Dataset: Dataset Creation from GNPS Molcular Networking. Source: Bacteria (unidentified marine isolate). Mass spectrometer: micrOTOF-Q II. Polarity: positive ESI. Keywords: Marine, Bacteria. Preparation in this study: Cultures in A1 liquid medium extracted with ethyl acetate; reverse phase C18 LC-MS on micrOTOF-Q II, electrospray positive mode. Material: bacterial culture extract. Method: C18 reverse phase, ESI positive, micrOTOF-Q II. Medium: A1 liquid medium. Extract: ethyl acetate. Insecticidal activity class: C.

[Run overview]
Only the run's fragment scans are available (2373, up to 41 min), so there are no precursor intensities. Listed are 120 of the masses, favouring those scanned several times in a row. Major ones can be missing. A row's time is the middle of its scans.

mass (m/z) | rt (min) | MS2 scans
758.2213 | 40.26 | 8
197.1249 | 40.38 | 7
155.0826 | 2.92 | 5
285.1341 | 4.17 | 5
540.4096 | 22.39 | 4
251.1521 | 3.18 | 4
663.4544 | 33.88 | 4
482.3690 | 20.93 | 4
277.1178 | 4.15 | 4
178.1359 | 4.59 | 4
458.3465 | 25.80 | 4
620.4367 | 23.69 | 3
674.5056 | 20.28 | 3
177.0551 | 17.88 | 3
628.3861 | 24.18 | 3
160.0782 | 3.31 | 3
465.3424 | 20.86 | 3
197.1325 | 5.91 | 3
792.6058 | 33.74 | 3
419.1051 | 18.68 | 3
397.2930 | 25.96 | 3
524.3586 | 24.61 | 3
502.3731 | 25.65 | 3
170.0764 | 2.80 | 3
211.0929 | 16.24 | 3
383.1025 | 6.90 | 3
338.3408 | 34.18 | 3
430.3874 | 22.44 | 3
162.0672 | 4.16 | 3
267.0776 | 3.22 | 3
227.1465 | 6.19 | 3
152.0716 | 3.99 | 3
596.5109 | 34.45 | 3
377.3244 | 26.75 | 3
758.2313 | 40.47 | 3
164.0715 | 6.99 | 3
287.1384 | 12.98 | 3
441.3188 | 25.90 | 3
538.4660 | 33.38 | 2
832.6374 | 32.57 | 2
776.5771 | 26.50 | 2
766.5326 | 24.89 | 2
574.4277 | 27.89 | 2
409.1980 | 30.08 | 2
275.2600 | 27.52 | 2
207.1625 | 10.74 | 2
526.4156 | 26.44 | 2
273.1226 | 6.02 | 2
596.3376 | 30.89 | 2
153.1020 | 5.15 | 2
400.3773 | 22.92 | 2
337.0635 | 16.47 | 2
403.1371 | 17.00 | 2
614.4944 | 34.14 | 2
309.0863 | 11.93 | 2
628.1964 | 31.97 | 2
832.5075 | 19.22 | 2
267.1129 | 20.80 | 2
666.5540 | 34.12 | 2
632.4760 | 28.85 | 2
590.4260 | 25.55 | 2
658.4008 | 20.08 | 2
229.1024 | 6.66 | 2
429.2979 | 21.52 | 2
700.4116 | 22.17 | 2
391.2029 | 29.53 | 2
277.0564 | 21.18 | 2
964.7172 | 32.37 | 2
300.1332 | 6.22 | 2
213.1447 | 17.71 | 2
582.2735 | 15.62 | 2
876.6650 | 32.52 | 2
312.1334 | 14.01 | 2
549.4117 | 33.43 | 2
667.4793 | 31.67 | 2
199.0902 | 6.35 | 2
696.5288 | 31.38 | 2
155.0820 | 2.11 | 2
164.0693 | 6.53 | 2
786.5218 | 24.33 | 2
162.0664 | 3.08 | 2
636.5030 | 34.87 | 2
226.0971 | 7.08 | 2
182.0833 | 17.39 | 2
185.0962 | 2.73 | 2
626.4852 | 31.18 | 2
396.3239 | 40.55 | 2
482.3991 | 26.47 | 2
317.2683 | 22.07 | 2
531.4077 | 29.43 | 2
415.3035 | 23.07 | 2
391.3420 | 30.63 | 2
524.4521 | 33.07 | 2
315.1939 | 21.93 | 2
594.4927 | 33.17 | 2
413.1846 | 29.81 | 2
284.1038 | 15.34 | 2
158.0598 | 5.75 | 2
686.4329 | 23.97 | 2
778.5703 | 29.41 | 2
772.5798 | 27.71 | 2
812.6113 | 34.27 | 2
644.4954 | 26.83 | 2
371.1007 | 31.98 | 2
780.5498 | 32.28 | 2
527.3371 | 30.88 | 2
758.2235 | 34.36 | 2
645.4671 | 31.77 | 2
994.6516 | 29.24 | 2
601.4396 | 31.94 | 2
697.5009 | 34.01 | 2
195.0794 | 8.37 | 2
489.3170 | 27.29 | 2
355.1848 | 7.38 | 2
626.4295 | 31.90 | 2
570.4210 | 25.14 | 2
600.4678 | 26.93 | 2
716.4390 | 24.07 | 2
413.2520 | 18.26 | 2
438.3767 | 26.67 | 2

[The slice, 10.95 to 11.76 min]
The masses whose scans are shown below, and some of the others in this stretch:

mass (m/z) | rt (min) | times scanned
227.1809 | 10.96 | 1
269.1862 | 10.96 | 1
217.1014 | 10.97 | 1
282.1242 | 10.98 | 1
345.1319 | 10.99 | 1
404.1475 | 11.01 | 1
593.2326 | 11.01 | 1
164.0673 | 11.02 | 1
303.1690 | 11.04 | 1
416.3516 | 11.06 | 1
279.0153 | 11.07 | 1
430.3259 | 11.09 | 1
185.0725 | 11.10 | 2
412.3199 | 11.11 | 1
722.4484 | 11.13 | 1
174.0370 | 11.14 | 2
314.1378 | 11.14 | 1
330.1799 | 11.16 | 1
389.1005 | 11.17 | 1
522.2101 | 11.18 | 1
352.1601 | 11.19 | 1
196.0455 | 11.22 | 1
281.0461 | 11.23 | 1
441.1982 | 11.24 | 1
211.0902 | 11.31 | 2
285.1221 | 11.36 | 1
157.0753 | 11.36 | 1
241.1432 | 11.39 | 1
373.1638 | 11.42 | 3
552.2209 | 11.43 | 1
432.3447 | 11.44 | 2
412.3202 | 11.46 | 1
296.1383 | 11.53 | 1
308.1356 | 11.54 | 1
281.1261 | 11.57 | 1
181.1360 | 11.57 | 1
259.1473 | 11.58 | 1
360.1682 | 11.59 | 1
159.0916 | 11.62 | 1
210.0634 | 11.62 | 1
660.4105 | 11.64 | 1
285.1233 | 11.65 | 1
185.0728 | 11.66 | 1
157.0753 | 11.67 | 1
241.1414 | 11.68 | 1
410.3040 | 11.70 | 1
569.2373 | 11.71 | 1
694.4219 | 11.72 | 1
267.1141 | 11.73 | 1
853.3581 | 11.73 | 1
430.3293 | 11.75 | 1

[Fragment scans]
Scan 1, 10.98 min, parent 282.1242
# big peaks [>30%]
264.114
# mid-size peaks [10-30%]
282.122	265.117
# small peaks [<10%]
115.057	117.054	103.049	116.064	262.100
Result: C16H16N3O2+; most likely C16H15N3O2 as [M+H]+. No structure assigned. Estimated probability 0.79.
Peaks:
- 103.049 = C3H7N2O2+
- 264.114 = C16H14N3O+ (loss of H2O)
- 282.122 = C16H16N3O2+ (precursor)

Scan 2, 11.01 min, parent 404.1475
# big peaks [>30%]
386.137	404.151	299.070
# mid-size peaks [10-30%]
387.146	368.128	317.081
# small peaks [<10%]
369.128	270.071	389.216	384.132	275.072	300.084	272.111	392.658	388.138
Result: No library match. Tentative formulas, best first: C17H27NO8P+ 0.26; C22H21F3NO3+ 0.10. Losses from the precursor: H2O to 386.137.

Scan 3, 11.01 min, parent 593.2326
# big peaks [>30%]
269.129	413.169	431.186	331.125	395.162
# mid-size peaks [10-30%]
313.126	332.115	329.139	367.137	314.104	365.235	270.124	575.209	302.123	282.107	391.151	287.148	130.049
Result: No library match. Formula: undetermined. Losses from the precursor: C6H12O6 to 413.169, C12H20O10 to 269.129.

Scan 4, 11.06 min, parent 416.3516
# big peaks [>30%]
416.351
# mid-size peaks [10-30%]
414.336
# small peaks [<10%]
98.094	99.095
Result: Ion formula C27H46NO2+; adduct and structure open.

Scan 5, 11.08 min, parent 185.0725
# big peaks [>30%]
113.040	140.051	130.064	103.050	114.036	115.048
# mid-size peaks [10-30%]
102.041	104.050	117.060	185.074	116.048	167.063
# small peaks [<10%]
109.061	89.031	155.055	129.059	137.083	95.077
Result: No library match. Formula: undetermined. Losses from the precursor: CH3NO to 140.051.

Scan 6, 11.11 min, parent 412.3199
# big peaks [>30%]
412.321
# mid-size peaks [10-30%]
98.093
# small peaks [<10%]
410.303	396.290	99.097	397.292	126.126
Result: Ion formula C27H42NO2+; adduct and structure open.

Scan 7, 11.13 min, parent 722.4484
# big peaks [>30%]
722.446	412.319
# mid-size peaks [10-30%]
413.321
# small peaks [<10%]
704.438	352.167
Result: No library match. Formula: undetermined.

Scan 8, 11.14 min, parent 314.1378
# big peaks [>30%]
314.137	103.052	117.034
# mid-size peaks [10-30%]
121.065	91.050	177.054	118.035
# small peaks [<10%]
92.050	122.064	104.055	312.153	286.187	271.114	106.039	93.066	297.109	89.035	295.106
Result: Ion formula probably C18H20NO4+. Estimated probability 0.54.
Peaks:
- 92.050 = C6H6N+
- 103.052 = C8H7+
- 117.034 = C8H5O+
- 121.065 = C8H9O+
- 177.054 = C10H9O3+
- 297.109 = C18H17O4+ (loss of NH3)
- 314.137 = C18H20NO4+ (precursor)
Ranked candidates for C18H19NO4 [M+H]+:
- feruloyltyramine, COc1cc(C=CC(=O)NCCc2ccc(O)cc2)ccc1O, p=26%
- other, p=74%

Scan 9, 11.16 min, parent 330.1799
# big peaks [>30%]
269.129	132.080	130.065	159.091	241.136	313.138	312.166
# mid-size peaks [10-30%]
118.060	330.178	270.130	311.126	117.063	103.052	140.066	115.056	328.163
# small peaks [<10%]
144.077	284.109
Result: Ion formula probably C18H24N3O3+. Estimated probability 0.54.
Peaks:
- 118.060 = C3H8N3O2+
- 130.065 = C9H8N+
- 132.080 = C9H10N+
- 144.077 = C5H10N3O2+
- 159.091 = C10H11N2+
- 269.129 = C16H17N2O2+ (loss of C2H7NO)
- 312.166 = C18H22N3O2+ (loss of H2O)
- 330.178 = C18H24N3O3+ (precursor)

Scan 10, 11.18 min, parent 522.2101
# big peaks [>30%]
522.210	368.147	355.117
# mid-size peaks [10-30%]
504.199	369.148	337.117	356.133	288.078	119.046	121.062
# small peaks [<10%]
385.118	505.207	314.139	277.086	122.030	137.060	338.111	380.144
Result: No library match. Tentative formulas, best first: C24H32N3O10+ 0.15. Losses from the precursor: H2O to 504.199.

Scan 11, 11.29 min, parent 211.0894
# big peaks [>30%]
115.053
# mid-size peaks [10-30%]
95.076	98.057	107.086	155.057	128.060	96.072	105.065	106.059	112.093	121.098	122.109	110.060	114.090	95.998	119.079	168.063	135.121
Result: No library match. Formula: undetermined. Fragments with one fitting formula: 119.079 C4H11N2O2+, 107.086 C8H11+.

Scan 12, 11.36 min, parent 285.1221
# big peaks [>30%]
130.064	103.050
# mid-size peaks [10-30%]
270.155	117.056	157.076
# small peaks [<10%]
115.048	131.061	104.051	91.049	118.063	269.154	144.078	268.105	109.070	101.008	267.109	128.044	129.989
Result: Ion formula probably C16H17N2O3+. Estimated probability 0.54.
Peaks:
- 91.049 = C2H7N2O2+
- 103.050 = C3H7N2O2+
- 115.048 = C4H7N2O2+
- 118.063 = C8H8N+
- 130.064 = C9H8N+
- 131.061 = C8H7N2+
- 144.078 = C10H10N+
- 157.076 = C10H9N2+
- 267.109 = C16H15N2O2+ (loss of H2O)

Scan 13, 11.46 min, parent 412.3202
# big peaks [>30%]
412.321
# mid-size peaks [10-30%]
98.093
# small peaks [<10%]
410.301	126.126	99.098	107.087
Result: Ion formula C27H42NO2+; adduct and structure open.

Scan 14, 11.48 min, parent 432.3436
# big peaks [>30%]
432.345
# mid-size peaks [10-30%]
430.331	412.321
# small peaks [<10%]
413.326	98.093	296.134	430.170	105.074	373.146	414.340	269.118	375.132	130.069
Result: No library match. Tentative formulas, best first: C27H46NO3+ 0.08.

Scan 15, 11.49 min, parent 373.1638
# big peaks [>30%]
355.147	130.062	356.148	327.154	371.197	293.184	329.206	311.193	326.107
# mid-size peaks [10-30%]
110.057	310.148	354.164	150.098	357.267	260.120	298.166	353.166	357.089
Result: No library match. Formula: undetermined. Losses from the precursor: CH2O2 to 327.154.

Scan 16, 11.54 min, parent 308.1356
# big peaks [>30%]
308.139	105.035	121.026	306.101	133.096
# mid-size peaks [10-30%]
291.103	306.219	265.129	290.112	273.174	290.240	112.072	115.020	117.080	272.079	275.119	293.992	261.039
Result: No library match. Formula: undetermined. Losses from the precursor: HNCO to 265.129.

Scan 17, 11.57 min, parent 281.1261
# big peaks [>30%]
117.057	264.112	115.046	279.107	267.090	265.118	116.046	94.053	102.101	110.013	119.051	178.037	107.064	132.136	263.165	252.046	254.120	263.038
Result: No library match. Formula: undetermined. Fragments with one fitting formula: 132.136 C7H18NO+, 102.101 C4H12N3+.

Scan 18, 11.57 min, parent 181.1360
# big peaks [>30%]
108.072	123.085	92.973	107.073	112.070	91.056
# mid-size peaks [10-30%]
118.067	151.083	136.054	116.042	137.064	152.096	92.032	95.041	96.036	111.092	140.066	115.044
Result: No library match. Formula: undetermined.

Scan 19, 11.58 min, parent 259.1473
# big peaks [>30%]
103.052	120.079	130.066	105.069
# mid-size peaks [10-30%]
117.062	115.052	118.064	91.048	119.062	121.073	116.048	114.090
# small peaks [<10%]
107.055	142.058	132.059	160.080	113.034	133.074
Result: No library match. Tentative formulas, best first: C12H23N2O2S+ 0.23.

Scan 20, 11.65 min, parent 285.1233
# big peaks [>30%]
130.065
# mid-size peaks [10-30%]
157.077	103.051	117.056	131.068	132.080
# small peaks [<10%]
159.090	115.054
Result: C16H17N2O3+; most likely C16H16N2O3 as [M+H]+. No structure assigned. Estimated probability 0.85.
Peaks:
- 103.051 = C3H7N2O2+
- 115.054 = C9H7+
- 130.065 = C9H8N+
- 132.080 = C9H10N+
- 159.090 = C10H11N2+

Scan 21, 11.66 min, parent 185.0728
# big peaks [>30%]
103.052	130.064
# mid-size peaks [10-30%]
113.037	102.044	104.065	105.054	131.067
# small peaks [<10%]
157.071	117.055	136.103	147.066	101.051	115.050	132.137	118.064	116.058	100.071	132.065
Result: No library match. Tentative formulas, best first: C11H9N2O+ 0.23.

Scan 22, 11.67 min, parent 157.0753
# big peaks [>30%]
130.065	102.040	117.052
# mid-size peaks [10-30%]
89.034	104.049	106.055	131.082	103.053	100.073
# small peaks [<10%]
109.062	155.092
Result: C10H9N2+; most likely C10H8N2 as [M+H]+. No structure assigned. Some main peaks are unassigned, so the spectrum may be mixed.

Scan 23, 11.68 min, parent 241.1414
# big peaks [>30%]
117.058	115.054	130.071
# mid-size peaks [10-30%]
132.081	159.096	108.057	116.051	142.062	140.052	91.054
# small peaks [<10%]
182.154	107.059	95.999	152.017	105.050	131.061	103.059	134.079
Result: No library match. Formula: undetermined.

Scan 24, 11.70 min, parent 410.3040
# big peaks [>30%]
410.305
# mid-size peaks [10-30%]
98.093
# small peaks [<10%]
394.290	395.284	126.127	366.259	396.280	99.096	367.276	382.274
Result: C27H40NO2+; most likely C27H39NO2 as [M+H]+. No structure assigned.

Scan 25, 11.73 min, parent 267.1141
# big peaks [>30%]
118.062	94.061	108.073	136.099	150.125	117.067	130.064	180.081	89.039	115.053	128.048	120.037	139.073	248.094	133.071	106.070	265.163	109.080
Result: Ion formula probably C16H15N2O2+. Another ion of the same compound would help confirm this.

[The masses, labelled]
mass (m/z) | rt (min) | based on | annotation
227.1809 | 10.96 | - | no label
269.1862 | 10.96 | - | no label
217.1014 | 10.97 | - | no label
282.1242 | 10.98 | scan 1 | probably C16H15N3O2 [M+H]+
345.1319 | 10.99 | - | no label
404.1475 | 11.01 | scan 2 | no label
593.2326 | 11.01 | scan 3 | no label
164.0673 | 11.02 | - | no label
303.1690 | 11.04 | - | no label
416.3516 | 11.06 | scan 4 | probably C27H46NO2+
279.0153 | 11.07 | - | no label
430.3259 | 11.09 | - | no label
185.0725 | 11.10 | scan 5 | no label
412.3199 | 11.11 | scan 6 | probably C27H42NO2+
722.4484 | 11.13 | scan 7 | no label
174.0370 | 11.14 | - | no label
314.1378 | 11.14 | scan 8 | tentatively C18H20NO4+
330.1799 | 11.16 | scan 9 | tentatively C18H24N3O3+
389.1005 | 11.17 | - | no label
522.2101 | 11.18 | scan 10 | no label
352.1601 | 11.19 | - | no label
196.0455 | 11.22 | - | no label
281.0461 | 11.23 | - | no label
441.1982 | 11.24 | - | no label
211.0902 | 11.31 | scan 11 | no label
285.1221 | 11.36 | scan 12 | tentatively C16H17N2O3+
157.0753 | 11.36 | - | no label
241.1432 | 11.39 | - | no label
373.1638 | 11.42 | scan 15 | no label
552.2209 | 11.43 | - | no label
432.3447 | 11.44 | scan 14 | no label
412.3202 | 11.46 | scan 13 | probably C27H42NO2+
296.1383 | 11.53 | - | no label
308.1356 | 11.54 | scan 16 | no label
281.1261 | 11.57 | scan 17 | no label
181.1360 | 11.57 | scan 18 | no label
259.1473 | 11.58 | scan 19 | no label
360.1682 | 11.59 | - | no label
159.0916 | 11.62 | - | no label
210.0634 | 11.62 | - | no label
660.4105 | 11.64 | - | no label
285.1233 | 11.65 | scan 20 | probably C16H16N2O3 [M+H]+
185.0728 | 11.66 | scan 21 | no label
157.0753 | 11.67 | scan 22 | probably C10H8N2 [M+H]+ (the spectrum may be mixed)
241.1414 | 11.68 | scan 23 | no label
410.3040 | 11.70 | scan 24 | probably C27H39NO2 [M+H]+
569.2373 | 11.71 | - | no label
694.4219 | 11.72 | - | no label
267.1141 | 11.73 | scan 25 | tentatively C16H15N2O2+
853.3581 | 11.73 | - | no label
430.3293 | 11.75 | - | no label